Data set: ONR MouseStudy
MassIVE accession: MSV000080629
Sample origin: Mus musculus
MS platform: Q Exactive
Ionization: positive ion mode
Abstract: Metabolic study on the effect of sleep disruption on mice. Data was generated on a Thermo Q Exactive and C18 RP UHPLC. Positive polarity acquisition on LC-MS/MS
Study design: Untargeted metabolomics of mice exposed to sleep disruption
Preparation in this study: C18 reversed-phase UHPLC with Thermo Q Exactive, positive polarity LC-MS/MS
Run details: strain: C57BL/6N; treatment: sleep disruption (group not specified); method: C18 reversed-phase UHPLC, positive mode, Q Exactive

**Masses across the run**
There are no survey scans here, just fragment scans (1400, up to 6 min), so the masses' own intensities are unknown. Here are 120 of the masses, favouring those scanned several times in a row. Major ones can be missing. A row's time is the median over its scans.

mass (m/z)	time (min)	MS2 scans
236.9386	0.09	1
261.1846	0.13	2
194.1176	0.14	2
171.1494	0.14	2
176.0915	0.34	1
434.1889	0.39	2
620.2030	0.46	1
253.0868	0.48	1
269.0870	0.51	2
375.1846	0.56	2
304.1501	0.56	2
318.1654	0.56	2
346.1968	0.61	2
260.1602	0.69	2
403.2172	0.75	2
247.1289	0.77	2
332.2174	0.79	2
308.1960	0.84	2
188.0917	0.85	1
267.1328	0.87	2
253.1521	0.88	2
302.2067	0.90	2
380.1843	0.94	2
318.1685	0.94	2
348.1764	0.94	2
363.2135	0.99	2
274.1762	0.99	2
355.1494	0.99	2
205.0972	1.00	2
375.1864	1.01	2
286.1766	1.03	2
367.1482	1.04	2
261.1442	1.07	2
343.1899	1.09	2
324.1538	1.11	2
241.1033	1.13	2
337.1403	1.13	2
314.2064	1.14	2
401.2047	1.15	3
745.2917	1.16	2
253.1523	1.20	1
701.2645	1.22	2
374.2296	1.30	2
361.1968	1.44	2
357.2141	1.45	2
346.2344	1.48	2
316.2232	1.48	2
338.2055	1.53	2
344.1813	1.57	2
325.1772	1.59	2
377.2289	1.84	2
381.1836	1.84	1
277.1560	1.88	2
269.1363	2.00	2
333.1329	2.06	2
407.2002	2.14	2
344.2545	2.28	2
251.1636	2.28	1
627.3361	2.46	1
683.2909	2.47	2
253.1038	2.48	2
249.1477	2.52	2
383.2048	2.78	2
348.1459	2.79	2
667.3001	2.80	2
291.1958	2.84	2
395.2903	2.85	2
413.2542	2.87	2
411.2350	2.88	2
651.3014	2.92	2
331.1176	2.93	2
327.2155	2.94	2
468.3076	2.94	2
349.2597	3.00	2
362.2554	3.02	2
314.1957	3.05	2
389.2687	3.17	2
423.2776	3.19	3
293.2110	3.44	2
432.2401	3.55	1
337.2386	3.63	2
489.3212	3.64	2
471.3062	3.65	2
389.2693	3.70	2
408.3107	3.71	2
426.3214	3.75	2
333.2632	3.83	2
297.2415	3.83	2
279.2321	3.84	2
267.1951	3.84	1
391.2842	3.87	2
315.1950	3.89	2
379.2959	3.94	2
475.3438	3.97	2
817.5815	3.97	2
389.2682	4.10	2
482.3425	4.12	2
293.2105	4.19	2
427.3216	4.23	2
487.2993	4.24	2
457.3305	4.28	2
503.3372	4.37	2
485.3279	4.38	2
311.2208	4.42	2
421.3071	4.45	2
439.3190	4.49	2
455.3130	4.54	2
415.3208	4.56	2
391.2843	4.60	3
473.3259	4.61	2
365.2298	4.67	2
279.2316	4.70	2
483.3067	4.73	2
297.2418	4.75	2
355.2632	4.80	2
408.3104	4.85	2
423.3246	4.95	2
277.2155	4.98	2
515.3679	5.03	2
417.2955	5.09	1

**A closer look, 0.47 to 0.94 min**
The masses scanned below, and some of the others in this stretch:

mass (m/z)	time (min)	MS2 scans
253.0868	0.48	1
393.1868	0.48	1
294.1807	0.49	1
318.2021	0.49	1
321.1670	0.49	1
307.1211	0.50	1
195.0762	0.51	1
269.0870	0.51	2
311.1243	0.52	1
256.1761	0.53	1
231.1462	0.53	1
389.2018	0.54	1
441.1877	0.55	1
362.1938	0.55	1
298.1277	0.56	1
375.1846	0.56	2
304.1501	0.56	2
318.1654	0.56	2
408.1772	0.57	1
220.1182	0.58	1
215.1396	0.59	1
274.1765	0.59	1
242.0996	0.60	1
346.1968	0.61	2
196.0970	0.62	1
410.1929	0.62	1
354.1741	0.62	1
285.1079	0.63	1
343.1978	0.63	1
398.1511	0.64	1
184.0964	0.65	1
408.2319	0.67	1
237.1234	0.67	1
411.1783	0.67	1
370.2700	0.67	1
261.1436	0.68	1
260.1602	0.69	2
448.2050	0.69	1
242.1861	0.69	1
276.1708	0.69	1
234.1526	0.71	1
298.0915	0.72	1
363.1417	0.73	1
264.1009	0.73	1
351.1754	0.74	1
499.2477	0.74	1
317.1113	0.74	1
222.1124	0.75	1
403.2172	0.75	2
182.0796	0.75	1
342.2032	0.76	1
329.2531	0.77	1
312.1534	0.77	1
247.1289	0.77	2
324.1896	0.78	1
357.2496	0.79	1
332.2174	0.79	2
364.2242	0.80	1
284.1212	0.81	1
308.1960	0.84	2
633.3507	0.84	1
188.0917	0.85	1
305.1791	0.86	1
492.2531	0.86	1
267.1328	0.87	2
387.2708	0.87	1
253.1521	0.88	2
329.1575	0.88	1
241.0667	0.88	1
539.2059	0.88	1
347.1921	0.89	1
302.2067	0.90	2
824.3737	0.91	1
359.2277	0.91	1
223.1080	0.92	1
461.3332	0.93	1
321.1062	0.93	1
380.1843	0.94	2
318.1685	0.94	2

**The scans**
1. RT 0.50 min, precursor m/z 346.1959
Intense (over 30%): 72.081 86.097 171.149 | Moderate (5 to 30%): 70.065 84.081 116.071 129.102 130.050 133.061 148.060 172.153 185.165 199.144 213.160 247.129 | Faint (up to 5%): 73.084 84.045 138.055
Tentatively Val-Val-Glu, CC(C)C(N)C(=O)NC(C(=O)NC(CCC(=O)O)C(=O)O)C(C)C or a related isomer (C15H27N3O6, [M+H]+).
Peak assignments:
- 247.129: C10H19N2O5+ (loss of C5H9NO)
- 213.160: C11H21N2O2+
- 199.144: C10H19N2O2+
- 185.165: C10H21N2O+
- 171.149: C9H19N2O+
- 148.060: C5H10NO4+
- 138.055: C7H8NO2+
- 133.061: C4H9N2O3+
- 130.050: C5H8NO3+
- 129.102: C6H13N2O+
- 116.071: C5H10NO2+
- 86.097: C5H12N+
- 84.081: C5H10N+
- 84.045: C4H6NO+
- 72.081: C4H10N+
- 70.065: C4H8N+
Candidates for C15H27N3O6 [M+H]+, with the chance of each:
- 0.42 Val-Val-Glu, CC(C)C(N)C(=O)NC(C(=O)NC(CCC(=O)O)C(=O)O)C(C)C
- 0.03 Val-Glu-Val, CC(C)C(N)C(=O)NC(CCC(=O)O)C(=O)NC(C(=O)O)C(C)C
- 0.55 none of these

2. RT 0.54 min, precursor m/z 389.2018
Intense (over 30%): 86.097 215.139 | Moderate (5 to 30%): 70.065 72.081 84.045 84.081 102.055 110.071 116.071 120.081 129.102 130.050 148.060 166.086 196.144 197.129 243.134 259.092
Ion C16H29N4O7+, likely [M+H]+ of C16H28N4O7; structure open. Class: Polypeptides.
Peak assignments:
- 259.092: C10H15N2O6+
- 243.134: C11H19N2O4+
- 215.139: C10H19N2O3+
- 197.129: C10H17N2O2+
- 196.144: C10H18N3O+
- 166.086: C9H12NO2+
- 148.060: C5H10NO4+
- 130.050: C5H8NO3+
- 129.102: C6H13N2O+
- 120.081: C8H10N+
- 116.071: C5H10NO2+
- 110.071: C5H8N3+
- 102.055: C4H8NO2+
- 86.097: C5H12N+
- 84.081: C5H10N+
- 84.045: C4H6NO+
- 72.081: C4H10N+
- 70.065: C4H8N+

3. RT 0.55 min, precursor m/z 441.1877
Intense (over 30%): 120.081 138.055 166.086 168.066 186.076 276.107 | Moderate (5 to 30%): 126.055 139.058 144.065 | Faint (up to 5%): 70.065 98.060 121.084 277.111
Ion C20H29N2O9+, likely [M+H]+ of C20H28N2O9; structure open.
Peak assignments:
- 276.107: C11H18NO7+
- 186.076: C8H12NO4+
- 168.066: C8H10NO3+
- 166.086: C9H12NO2+
- 144.065: C6H10NO3+
- 138.055: C7H8NO2+
- 126.055: C6H8NO2+
- 120.081: C8H10N+
- 98.060: C5H8NO+
- 70.065: C4H8N+

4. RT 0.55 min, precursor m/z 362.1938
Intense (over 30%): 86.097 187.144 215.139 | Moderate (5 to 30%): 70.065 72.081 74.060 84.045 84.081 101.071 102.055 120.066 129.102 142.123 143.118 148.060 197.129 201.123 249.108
Ion C15H28N3O7+, likely [M+H]+ of C15H27N3O7; structure open. Class: Polypeptides.
Peak assignments:
- 249.108: C9H17N2O6+
- 215.139: C10H19N2O3+
- 201.123: C9H17N2O3+
- 197.129: C10H17N2O2+
- 187.144: C9H19N2O2+
- 148.060: C5H10NO4+
- 143.118: C7H15N2O+
- 142.123: C8H16NO+
- 129.102: C6H13N2O+
- 120.066: C4H10NO3+
- 102.055: C4H8NO2+
- 101.071: C4H9N2O+
- 86.097: C5H12N+
- 84.081: C5H10N+
- 84.045: C4H6NO+
- 74.060: C3H8NO+
- 72.081: C4H10N+
- 70.065: C4H8N+
Candidates for C15H27N3O7 [M+H]+, with the chance of each:
- 0.12 Leu-Thr-Glu, CC(C)CC(N)C(=O)NC(C(=O)NC(CCC(=O)O)C(=O)O)C(C)O
- 0.09 Ile-Thr-Glu, CCC(C)C(N)C(=O)NC(C(=O)NC(CCC(=O)O)C(=O)O)C(C)O
- 0.79 none of these

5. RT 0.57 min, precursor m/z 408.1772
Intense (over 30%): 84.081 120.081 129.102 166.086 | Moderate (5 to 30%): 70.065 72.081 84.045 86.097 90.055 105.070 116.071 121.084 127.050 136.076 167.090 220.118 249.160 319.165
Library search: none. Tentative formulas, best first: C19H26N3O7+ 0.36. By mass alone: 127.050 C5H7N2O2+, 120.081 C8H10N+, 116.071 C5H10NO2+, 105.070 C8H9+, 90.055 C3H8NO2+, 86.097 C5H12N+, 84.081 C5H10N+, 84.045 C4H6NO+, 72.081 C4H10N+, 70.065 C4H8N+. Often a marker: 120.081 (phenylalanine immonium), 86.097 (leucine or isoleucine immonium), 84.081 (lysine or pipecolate immonium); isomers are possible.

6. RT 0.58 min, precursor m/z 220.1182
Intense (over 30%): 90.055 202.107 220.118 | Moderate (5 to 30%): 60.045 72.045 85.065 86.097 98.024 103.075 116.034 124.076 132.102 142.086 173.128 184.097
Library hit: pantothenic acid; C9H17NO5; [M+H]+; CC(C)(CO)C(O)C(=O)NCCC(=O)O. Compound class: Organic oxygen compounds > Organooxygen compounds.
Peak assignments:
- 220.118: C9H18NO5+ precursor
- 202.107: C9H16NO4+ (loss of H2O)
- 184.097: C9H14NO3+ (loss of 2 H2O)
- 142.086: C7H12NO2+ (loss of C2H6O3)
- 124.076: C7H10NO+
- 116.034: C4H6NO3+ (*C(=O)NCCC(=O)O)
- 103.075: C5H11O2+ (*C(O)C(C)(C)CO)
- 98.024: C4H4NO2+
- 90.055: C3H8NO2+
- 86.097: C5H12N+
- 85.065: C5H9O+
- 72.045: C3H6NO+

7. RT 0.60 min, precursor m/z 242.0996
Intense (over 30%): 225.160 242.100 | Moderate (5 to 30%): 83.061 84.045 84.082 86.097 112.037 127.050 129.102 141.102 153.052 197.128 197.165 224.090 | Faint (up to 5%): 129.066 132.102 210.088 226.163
Elutes with scan 6, and together they fit one molecule, C9H17NO5, as [M+H]+ there and [M+Na]+ here. That would make the ion C9H17NNaO5+.

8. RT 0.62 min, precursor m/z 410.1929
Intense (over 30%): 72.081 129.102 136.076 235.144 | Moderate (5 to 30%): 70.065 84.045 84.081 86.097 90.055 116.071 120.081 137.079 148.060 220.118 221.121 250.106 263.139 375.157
Ion C19H28N3O7+, likely [M+H]+ of C19H27N3O7; structure open. Class: Polypeptides.
Peak assignments:
- 375.157: C19H23N2O6+ (loss of H2O + NH3)
- 263.139: C14H19N2O3+
- 235.144: C13H19N2O2+
- 220.118: C9H18NO5+
- 148.060: C5H10NO4+
- 136.076: C8H10NO+
- 129.102: C6H13N2O+
- 120.081: C8H10N+
- 116.071: C5H10NO2+
- 90.055: C3H8NO2+
- 86.097: C5H12N+
- 84.081: C5H10N+
- 84.045: C4H6NO+
- 72.081: C4H10N+
- 70.065: C4H8N+
Candidates for C19H27N3O7 [M+H]+, with the chance of each:
- 0.14 Val-Tyr-Glu, CC(C)C(N)C(=O)NC(Cc1ccc(O)cc1)C(=O)NC(CCC(=O)O)C(=O)O
- 0.03 Tyr-Val-Glu, CC(C)C(NC(=O)C(N)Cc1ccc(O)cc1)C(=O)NC(CCC(=O)O)C(=O)O
- 0.83 none of these

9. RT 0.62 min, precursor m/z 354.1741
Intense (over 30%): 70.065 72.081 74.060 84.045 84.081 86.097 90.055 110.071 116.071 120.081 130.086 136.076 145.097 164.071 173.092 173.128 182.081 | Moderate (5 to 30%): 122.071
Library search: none. No confident formula. By mass alone: 173.092 C7H13N2O3+, 145.097 C6H13N2O2+, 136.076 C8H10NO+, 122.071 C6H8N3+, 120.081 C8H10N+, 116.071 C5H10NO2+, 90.055 C3H8NO2+, 86.097 C5H12N+, 84.081 C5H10N+, 84.045 C4H6NO+, 74.060 C3H8NO+, 72.081 C4H10N+, 70.065 C4H8N+. Often a marker: 136.076 (tyrosine immonium), 120.081 (phenylalanine immonium), 86.097 (leucine or isoleucine immonium); isomers are possible.

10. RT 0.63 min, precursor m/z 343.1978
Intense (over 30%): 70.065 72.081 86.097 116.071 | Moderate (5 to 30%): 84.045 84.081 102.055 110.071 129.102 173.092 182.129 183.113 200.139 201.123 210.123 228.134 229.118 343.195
Tentatively Leu-Asn-Pro, CC(C)CC(N)C(=O)NC(CC(N)=O)C(=O)N1CCCC1C(=O)O or a related isomer (C15H26N4O5, [M+H]+).
Peak assignments:
- 343.195: C15H27N4O5+ precursor
- 229.118: C10H17N2O4+
- 228.134: C10H18N3O3+
- 210.123: C10H16N3O2+
- 201.123: C9H17N2O3+
- 200.139: C9H18N3O2+
- 183.113: C9H15N2O2+
- 182.129: C9H16N3O+
- 173.092: C7H13N2O3+
- 129.102: C6H13N2O+
- 116.071: C5H10NO2+
- 110.071: C5H8N3+
- 102.055: C4H8NO2+
- 86.097: C5H12N+
- 84.081: C5H10N+
- 84.045: C4H6NO+
- 72.081: C4H10N+
- 70.065: C4H8N+
Candidates for C15H26N4O5 [M+H]+, with the chance of each:
- 0.12 Leu-Asn-Pro, CC(C)CC(N)C(=O)NC(CC(N)=O)C(=O)N1CCCC1C(=O)O
- 0.06 Ile-Asn-Pro, CCC(C)C(N)C(=O)NC(CC(N)=O)C(=O)N1CCCC1C(=O)O
- 0.82 none of these

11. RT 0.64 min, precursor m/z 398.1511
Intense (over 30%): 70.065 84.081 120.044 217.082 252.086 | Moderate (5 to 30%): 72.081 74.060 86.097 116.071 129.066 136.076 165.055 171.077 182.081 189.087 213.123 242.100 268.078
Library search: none. No confident formula. By mass alone: 171.077 C7H11N2O3+, 136.076 C8H10NO+, 129.066 C5H9N2O2+, 116.071 C5H10NO2+, 86.097 C5H12N+, 84.081 C5H10N+, 74.060 C3H8NO+, 72.081 C4H10N+, 70.065 C4H8N+. Often a marker: 136.076 (tyrosine immonium), 86.097 (leucine or isoleucine immonium), 84.081 (lysine or pipecolate immonium); isomers are possible.

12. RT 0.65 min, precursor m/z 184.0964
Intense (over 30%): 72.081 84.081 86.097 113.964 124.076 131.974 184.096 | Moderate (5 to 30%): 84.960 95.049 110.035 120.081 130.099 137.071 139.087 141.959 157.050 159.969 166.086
The ion is C9H14NO3+.
Peak assignments:
- 184.096: C9H14NO3+ precursor
- 166.086: C9H12NO2+ (loss of H2O)
- 124.076: C7H10NO+ (loss of C2H4O2)
- 120.081: C8H10N+ (loss of CH2O2 + H2O)
- 95.049: C6H7O+ (loss of C3H7NO2)
- 86.097: C5H12N+ (loss of C4H2O3)
- 84.081: C5H10N+
- 72.081: C4H10N+

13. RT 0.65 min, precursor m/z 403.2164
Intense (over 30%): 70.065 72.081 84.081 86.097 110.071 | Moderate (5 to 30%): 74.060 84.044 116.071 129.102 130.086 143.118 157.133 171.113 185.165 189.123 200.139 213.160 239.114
Ion C17H31N4O7+, likely [M+H]+ of C17H30N4O7; structure open.
Peak assignments:
- 239.114: C10H15N4O3+
- 213.160: C11H21N2O2+
- 200.139: C9H18N3O2+
- 189.123: C8H17N2O3+
- 185.165: C10H21N2O+
- 171.113: C8H15N2O2+
- 157.133: C8H17N2O+
- 143.118: C7H15N2O+
- 130.086: C6H12NO2+
- 129.102: C6H13N2O+
- 116.071: C5H10NO2+
- 110.071: C5H8N3+
- 86.097: C5H12N+
- 84.081: C5H10N+
- 84.044: C4H6NO+
- 74.060: C3H8NO+
- 72.081: C4H10N+
- 70.065: C4H8N+

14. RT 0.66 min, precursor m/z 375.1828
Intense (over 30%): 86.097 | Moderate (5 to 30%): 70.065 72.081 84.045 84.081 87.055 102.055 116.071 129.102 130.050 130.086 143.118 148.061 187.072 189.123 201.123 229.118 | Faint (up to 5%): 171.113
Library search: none. No confident formula. By mass alone: 130.086 C6H12NO2+, 130.050 C5H8NO3+, 116.071 C5H10NO2+, 102.055 C4H8NO2+, 87.055 C3H7N2O+, 86.097 C5H12N+, 84.081 C5H10N+, 84.045 C4H6NO+, 72.081 C4H10N+, 70.065 C4H8N+. Often a marker: 86.097 (leucine or isoleucine immonium), 84.081 (lysine or pipecolate immonium); isomers are possible.

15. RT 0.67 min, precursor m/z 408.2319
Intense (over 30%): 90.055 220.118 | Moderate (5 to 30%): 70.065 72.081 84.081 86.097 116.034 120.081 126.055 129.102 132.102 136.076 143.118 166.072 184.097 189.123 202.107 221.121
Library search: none. No confident formula. By mass alone: 143.118 C7H15N2O+, 126.055 C6H8NO2+, 120.081 C8H10N+, 116.034 C4H6NO3+, 90.055 C3H8NO2+, 86.097 C5H12N+, 84.081 C5H10N+, 72.081 C4H10N+, 70.065 C4H8N+. Often a marker: 86.097 (leucine or isoleucine immonium), 84.081 (lysine or pipecolate immonium); isomers are possible.

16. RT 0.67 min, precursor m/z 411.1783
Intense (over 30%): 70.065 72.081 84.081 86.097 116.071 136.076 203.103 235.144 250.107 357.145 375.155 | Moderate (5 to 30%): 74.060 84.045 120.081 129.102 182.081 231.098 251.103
Tentative composition C19H27N2O8+. A better scan would help confirm this.
Peak assignments:
- 375.155: C19H23N2O6+ (loss of 2 H2O)
- 357.145: C19H21N2O5+ (loss of 3 H2O)
- 251.103: C12H15N2O4+
- 250.107: C13H16NO4+
- 235.144: C13H19N2O2+
- 231.098: C9H15N2O5+
- 203.103: C8H15N2O4+
- 182.081: C9H12NO3+
- 136.076: C8H10NO+
- 129.102: C6H13N2O+
- 120.081: C8H10N+
- 116.071: C5H10NO2+
- 86.097: C5H12N+
- 84.081: C5H10N+
- 84.045: C4H6NO+
- 74.060: C3H8NO+
- 72.081: C4H10N+
- 70.065: C4H8N+
Candidates for C19H26N2O8 [M+H]+, with the chance of each:
- 0.11 O=C(O)C1CCCN1C(=O)C(Cc1ccc(O)cc1)NCC1(O)OCC(O)C1O (in silico)
- 0.89 none of these

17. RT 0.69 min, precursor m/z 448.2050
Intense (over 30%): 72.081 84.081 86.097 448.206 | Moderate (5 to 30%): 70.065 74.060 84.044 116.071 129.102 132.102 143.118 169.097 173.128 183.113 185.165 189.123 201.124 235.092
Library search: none. No confident formula. By mass alone: 143.118 C7H15N2O+, 129.102 C6H13N2O+, 116.071 C5H10NO2+, 86.097 C5H12N+, 84.081 C5H10N+, 84.044 C4H6NO+, 74.060 C3H8NO+, 72.081 C4H10N+, 70.065 C4H8N+. Often a marker: 86.097 (leucine or isoleucine immonium), 84.081 (lysine or pipecolate immonium), 70.065 (proline immonium); isomers are possible.

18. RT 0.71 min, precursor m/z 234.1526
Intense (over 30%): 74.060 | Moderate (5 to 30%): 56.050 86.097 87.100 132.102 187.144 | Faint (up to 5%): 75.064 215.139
Tentatively Ile-Thr, CCC(C)C(N)C(=O)NC(C(=O)O)C(C)O or a related isomer (C10H20N2O4, [M+H]+). Class: Carboxylic acids and derivatives. What was isolated is the M+1 isotope of that ion.

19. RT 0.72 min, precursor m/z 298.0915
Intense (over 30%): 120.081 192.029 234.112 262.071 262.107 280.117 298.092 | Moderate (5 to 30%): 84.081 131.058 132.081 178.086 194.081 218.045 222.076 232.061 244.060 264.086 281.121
Ion C13H16NO7+, likely [M+H]+ of C13H15NO7; structure open. A better scan would help confirm this.
Peak assignments:
- 298.092: C13H16NO7+ precursor
- 262.071: C13H12NO5+ (loss of 2 H2O)
- 244.060: C13H10NO4+ (loss of 3 H2O)
- 232.061: C12H10NO4+
- 222.076: C11H12NO4+ (loss of C2H4O3)
- 218.045: C11H8NO4+
- 194.081: C10H12NO3+
- 192.029: C9H6NO4+
- 178.086: C10H12NO2+
- 132.081: C9H10N+
- 120.081: C8H10N+
- 84.081: C5H10N+

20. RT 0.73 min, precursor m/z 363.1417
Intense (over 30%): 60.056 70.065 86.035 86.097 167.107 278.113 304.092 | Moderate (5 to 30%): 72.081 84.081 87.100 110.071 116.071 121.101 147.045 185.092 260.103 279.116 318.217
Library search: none. Tentative formulas, best first: C15H19N6O5+ 0.10. By mass alone: 116.071 C5H10NO2+, 110.071 C5H8N3+, 86.097 C5H12N+, 84.081 C5H10N+, 72.081 C4H10N+, 70.065 C4H8N+. Often a marker: 86.097 (leucine or isoleucine immonium), 84.081 (lysine or pipecolate immonium), 70.065 (proline immonium); isomers are possible.

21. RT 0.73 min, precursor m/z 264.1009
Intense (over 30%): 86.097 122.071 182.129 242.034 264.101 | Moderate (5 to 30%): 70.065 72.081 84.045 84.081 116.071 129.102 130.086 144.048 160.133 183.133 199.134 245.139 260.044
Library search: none. Tentative formulas, best first: C9H18N3O4S+ 0.21. By mass alone: 130.086 C6H12NO2+, 129.102 C6H13N2O+, 116.071 C5H10NO2+, 86.097 C5H12N+, 84.081 C5H10N+, 84.045 C4H6NO+, 72.081 C4H10N+, 70.065 C4H8N+. Often a marker: 86.097 (leucine or isoleucine immonium), 84.081 (lysine or pipecolate immonium), 70.065 (proline immonium); isomers are possible.

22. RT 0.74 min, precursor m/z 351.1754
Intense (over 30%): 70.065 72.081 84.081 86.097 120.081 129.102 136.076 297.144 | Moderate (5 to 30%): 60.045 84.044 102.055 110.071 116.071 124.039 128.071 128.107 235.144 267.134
Ion C14H27N2O8+, likely [M+H]+ of C14H26N2O8; structure open. Class: Carboxylic acids and derivatives. A better scan would help confirm this.
Peak assignments:
- 297.144: C14H21N2O5+ (loss of 3 H2O)
- 267.134: C13H19N2O4+
- 235.144: C13H19N2O2+
- 136.076: C8H10NO+
- 129.102: C6H13N2O+
- 128.107: C7H14NO+
- 128.071: C6H10NO2+
- 124.039: C6H6NO2+
- 120.081: C8H10N+
- 116.071: C5H10NO2+
- 102.055: C4H8NO2+
- 86.097: C5H12N+
- 84.081: C5H10N+
- 84.044: C4H6NO+
- 72.081: C4H10N+
- 70.065: C4H8N+
- 60.045: C2H6NO+

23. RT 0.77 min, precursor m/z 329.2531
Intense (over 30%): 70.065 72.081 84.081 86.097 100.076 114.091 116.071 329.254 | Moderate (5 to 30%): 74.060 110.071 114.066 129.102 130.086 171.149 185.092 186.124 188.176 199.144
Tentative composition C16H33N4O3+.
Peak assignments:
- 329.254: C16H33N4O3+ precursor
- 199.144: C10H19N2O2+
- 188.176: C9H22N3O+
- 186.124: C8H16N3O2+
- 185.092: C8H13N2O3+
- 171.149: C9H19N2O+
- 130.086: C6H12NO2+
- 129.102: C6H13N2O+
- 116.071: C5H10NO2+
- 114.091: C6H12NO+
- 114.066: C4H8N3O+
- 110.071: C5H8N3+
- 100.076: C5H10NO+
- 86.097: C5H12N+
- 84.081: C5H10N+
- 74.060: C3H8NO+
- 72.081: C4H10N+
- 70.065: C4H8N+

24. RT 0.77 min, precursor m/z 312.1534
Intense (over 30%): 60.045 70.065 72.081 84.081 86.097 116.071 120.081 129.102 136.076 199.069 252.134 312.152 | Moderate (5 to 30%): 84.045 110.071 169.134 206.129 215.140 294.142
Ion C12H23N3NaO5+, likely [M+Na]+ of C12H23N3O5; structure open. This ion alone may not settle the call.
Peak assignments:
- 312.152: C12H23N3NaO5+ precursor
- 294.142: C12H21N3NaO4+ (loss of H2O)
- 252.134: C12H18N3O3+
- 215.140: C10H19N2O3+ (loss of C2H4NNaO2)
- 206.129: C11H16N3O+
- 199.069: C6H12N2NaO4+
- 169.134: C9H17N2O+
- 136.076: C8H10NO+
- 129.102: C6H13N2O+
- 120.081: C8H10N+
- 116.071: C5H10NO2+
- 110.071: C5H8N3+
- 86.097: C5H12N+
- 84.081: C5H10N+
- 84.045: C4H6NO+
- 72.081: C4H10N+
- 70.065: C4H8N+
- 60.045: C2H6NO+

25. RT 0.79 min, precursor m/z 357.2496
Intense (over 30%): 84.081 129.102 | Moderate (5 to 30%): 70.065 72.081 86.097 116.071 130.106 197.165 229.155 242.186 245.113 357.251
Tentatively Lys-Leu-Pro, CC(C)CC(NC(=O)C(N)CCCCN)C(=O)N1CCCC1C(=O)O or a related isomer (C17H32N4O4, [M+H]+). Class: Carboxylic acids and derivatives.
Peak assignments:
- 357.251: C17H33N4O4+ precursor
- 242.186: C12H24N3O2+
- 229.155: C11H21N2O3+
- 197.165: C11H21N2O+
- 129.102: C6H13N2O+
- 116.071: C5H10NO2+
- 86.097: C5H12N+
- 84.081: C5H10N+
- 72.081: C4H10N+
- 70.065: C4H8N+
Candidates for C17H32N4O4 [M+H]+, with the chance of each:
- 0.22 Lys-Leu-Pro, CC(C)CC(NC(=O)C(N)CCCCN)C(=O)N1CCCC1C(=O)O
- 0.15 Lys-Ile-Pro, CCC(C)C(NC(=O)C(N)CCCCN)C(=O)N1CCCC1C(=O)O
- 0.63 none of these

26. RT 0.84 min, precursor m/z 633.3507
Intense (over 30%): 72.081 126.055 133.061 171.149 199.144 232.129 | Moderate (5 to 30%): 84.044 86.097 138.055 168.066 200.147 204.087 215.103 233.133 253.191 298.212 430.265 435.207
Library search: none. No confident formula. By mass alone: 138.055 C7H8NO2+, 86.097 C5H12N+, 84.044 C4H6NO+, 72.081 C4H10N+. Often a marker: 84.044 (glutamate or glutamine fragment); isomers are possible.

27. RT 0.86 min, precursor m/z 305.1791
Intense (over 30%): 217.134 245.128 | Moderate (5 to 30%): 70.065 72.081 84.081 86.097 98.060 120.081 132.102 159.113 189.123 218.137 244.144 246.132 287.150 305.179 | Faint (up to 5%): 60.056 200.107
Tentative composition C14H26NO6+. What was isolated is the M+1 isotope of that ion.

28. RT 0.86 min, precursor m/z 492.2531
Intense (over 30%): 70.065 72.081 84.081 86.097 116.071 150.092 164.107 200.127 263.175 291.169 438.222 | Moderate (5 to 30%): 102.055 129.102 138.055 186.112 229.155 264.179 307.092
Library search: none. Tentative formulas, best first: C25H38N3O5S+ 0.20. Mass differences fit 3 H2O to 438.222. By mass alone: 164.107 C10H14NO+, 150.092 C9H12NO+, 138.055 C7H8NO2+, 129.102 C6H13N2O+, 116.071 C5H10NO2+, 102.055 C4H8NO2+, 86.097 C5H12N+, 84.081 C5H10N+, 72.081 C4H10N+, 70.065 C4H8N+. Often a marker: 86.097 (leucine or isoleucine immonium), 84.081 (lysine or pipecolate immonium), 70.065 (proline immonium); isomers are possible.

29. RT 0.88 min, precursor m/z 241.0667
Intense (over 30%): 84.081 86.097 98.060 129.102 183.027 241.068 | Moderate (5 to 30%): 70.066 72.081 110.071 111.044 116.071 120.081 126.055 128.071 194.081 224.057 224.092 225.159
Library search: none. Tentative formulas, best first: C6H13N2O8+ 0.14. By mass alone: 111.044 C6H7O2+.

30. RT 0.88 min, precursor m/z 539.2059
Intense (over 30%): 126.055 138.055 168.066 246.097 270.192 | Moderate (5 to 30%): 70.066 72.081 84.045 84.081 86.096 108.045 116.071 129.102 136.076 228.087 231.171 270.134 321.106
Likely (DAG)(NAM)-None, CC(=O)NC1C(OC2C(CO)OC(O)C(NC(C)=O)C2OC(C)C(=O)O)OC(COC(C)=O)C(O)C1O or a close isomer (C21H34N2O14, [M+H]+). Class: Organooxygen compounds. A better scan would help confirm this.
Peak assignments:
- 321.106: C12H19NO9+•
- 270.134: C13H20NO5+
- 246.097: C10H16NO6+
- 231.171: C11H23N2O3+
- 228.087: C10H14NO5+
- 168.066: C8H10NO3+
- 138.055: C7H8NO2+
- 136.076: C8H10NO+
- 129.102: C6H13N2O+
- 126.055: C6H8NO2+
- 116.071: C5H10NO2+
- 108.045: C6H6NO+
- 86.096: C5H12N+
- 84.081: C5H10N+
- 84.045: C4H6NO+
- 72.081: C4H10N+
- 70.066: C4H8N+

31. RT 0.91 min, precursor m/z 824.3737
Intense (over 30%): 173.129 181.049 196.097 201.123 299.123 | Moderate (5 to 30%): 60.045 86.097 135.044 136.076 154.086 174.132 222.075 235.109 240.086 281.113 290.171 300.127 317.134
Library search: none. No confident formula. By mass alone: 136.076 C8H10NO+, 86.097 C5H12N+, 60.045 C2H6NO+.

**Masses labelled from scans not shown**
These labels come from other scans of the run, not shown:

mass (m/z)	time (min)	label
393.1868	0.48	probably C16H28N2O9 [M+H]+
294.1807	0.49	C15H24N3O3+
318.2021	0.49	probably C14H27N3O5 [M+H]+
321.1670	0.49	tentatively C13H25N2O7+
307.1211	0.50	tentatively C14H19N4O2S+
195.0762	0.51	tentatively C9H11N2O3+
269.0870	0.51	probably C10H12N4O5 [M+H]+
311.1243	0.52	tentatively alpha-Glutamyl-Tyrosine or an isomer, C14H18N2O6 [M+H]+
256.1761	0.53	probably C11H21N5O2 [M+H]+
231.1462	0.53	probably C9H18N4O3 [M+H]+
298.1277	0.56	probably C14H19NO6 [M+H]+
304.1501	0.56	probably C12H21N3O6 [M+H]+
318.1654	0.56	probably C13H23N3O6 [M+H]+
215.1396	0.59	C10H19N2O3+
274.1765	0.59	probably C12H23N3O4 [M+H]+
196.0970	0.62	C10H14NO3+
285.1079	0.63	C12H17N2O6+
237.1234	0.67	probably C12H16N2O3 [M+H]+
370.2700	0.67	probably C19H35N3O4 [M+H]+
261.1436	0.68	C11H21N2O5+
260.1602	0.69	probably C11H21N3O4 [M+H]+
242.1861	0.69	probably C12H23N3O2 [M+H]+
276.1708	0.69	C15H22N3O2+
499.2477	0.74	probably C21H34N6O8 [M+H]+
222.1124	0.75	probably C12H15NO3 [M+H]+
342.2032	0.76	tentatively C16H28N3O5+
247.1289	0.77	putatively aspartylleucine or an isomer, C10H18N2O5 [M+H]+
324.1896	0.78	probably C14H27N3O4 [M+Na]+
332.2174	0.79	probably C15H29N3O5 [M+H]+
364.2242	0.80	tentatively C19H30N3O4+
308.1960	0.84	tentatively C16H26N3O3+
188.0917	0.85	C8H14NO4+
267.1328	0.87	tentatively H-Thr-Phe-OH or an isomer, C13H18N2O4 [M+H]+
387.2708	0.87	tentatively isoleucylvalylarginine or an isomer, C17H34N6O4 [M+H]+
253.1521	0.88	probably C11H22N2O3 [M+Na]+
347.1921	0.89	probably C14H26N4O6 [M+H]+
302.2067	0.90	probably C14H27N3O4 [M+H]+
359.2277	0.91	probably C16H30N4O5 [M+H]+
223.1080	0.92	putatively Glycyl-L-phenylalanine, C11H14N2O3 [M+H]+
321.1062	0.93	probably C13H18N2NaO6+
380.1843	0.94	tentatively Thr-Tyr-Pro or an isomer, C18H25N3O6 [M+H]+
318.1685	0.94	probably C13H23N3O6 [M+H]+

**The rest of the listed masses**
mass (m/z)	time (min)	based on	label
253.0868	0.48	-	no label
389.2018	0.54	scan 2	probably C16H28N4O7 [M+H]+
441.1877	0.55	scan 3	probably C20H28N2O9 [M+H]+
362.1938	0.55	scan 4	probably C15H27N3O7 [M+H]+
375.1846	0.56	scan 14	no label
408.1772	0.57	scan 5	no label
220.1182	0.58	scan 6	putatively pantothenic acid, C9H17NO5 [M+H]+
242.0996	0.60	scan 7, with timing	probably [M+Na]+ of the molecule that gives 220.1182 (putatively pantothenic acid)
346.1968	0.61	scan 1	tentatively Val-Val-Glu or an isomer, C15H27N3O6 [M+H]+
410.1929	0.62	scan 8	probably C19H27N3O7 [M+H]+
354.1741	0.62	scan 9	no label
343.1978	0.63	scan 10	tentatively Leu-Asn-Pro or an isomer, C15H26N4O5 [M+H]+
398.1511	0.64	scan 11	no label
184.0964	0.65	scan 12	C9H14NO3+
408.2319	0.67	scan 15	no label
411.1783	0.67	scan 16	tentatively C19H27N2O8+
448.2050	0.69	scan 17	no label
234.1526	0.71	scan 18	perhaps an isotope peak of C10H21N2O4+
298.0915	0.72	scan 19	probably C13H15NO7 [M+H]+
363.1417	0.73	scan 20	no label
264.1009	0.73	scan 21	no label
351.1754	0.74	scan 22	probably C14H26N2O8 [M+H]+
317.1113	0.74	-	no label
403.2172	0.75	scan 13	probably C17H30N4O7 [M+H]+
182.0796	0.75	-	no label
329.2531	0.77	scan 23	tentatively C16H33N4O3+
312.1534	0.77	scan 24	probably C12H23N3O5 [M+Na]+
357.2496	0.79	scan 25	tentatively Lys-Leu-Pro or an isomer, C17H32N4O4 [M+H]+
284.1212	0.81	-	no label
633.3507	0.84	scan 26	no label
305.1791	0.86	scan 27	perhaps an isotope peak of C14H26NO6+
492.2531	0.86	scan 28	no label
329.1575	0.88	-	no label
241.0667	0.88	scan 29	no label
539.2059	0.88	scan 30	likely (DAG)(NAM)-None or an isomer, C21H34N2O14 [M+H]+
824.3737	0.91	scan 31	no label
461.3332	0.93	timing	probably [2M+H]+ of the molecule that gives 253.1521 (C11H22N2O3)

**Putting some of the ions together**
- At 0.58 min, 2 masses probably come from one molecule, putatively pantothenic acid (C9H17NO5): 220.1182 [M+H]+ and 242.0996 [M+Na]+.
- At 0.88 min, 2 masses probably come from one molecule, C11H22N2O3: 253.1521 [M+Na]+ and 461.3332 [2M+H]+.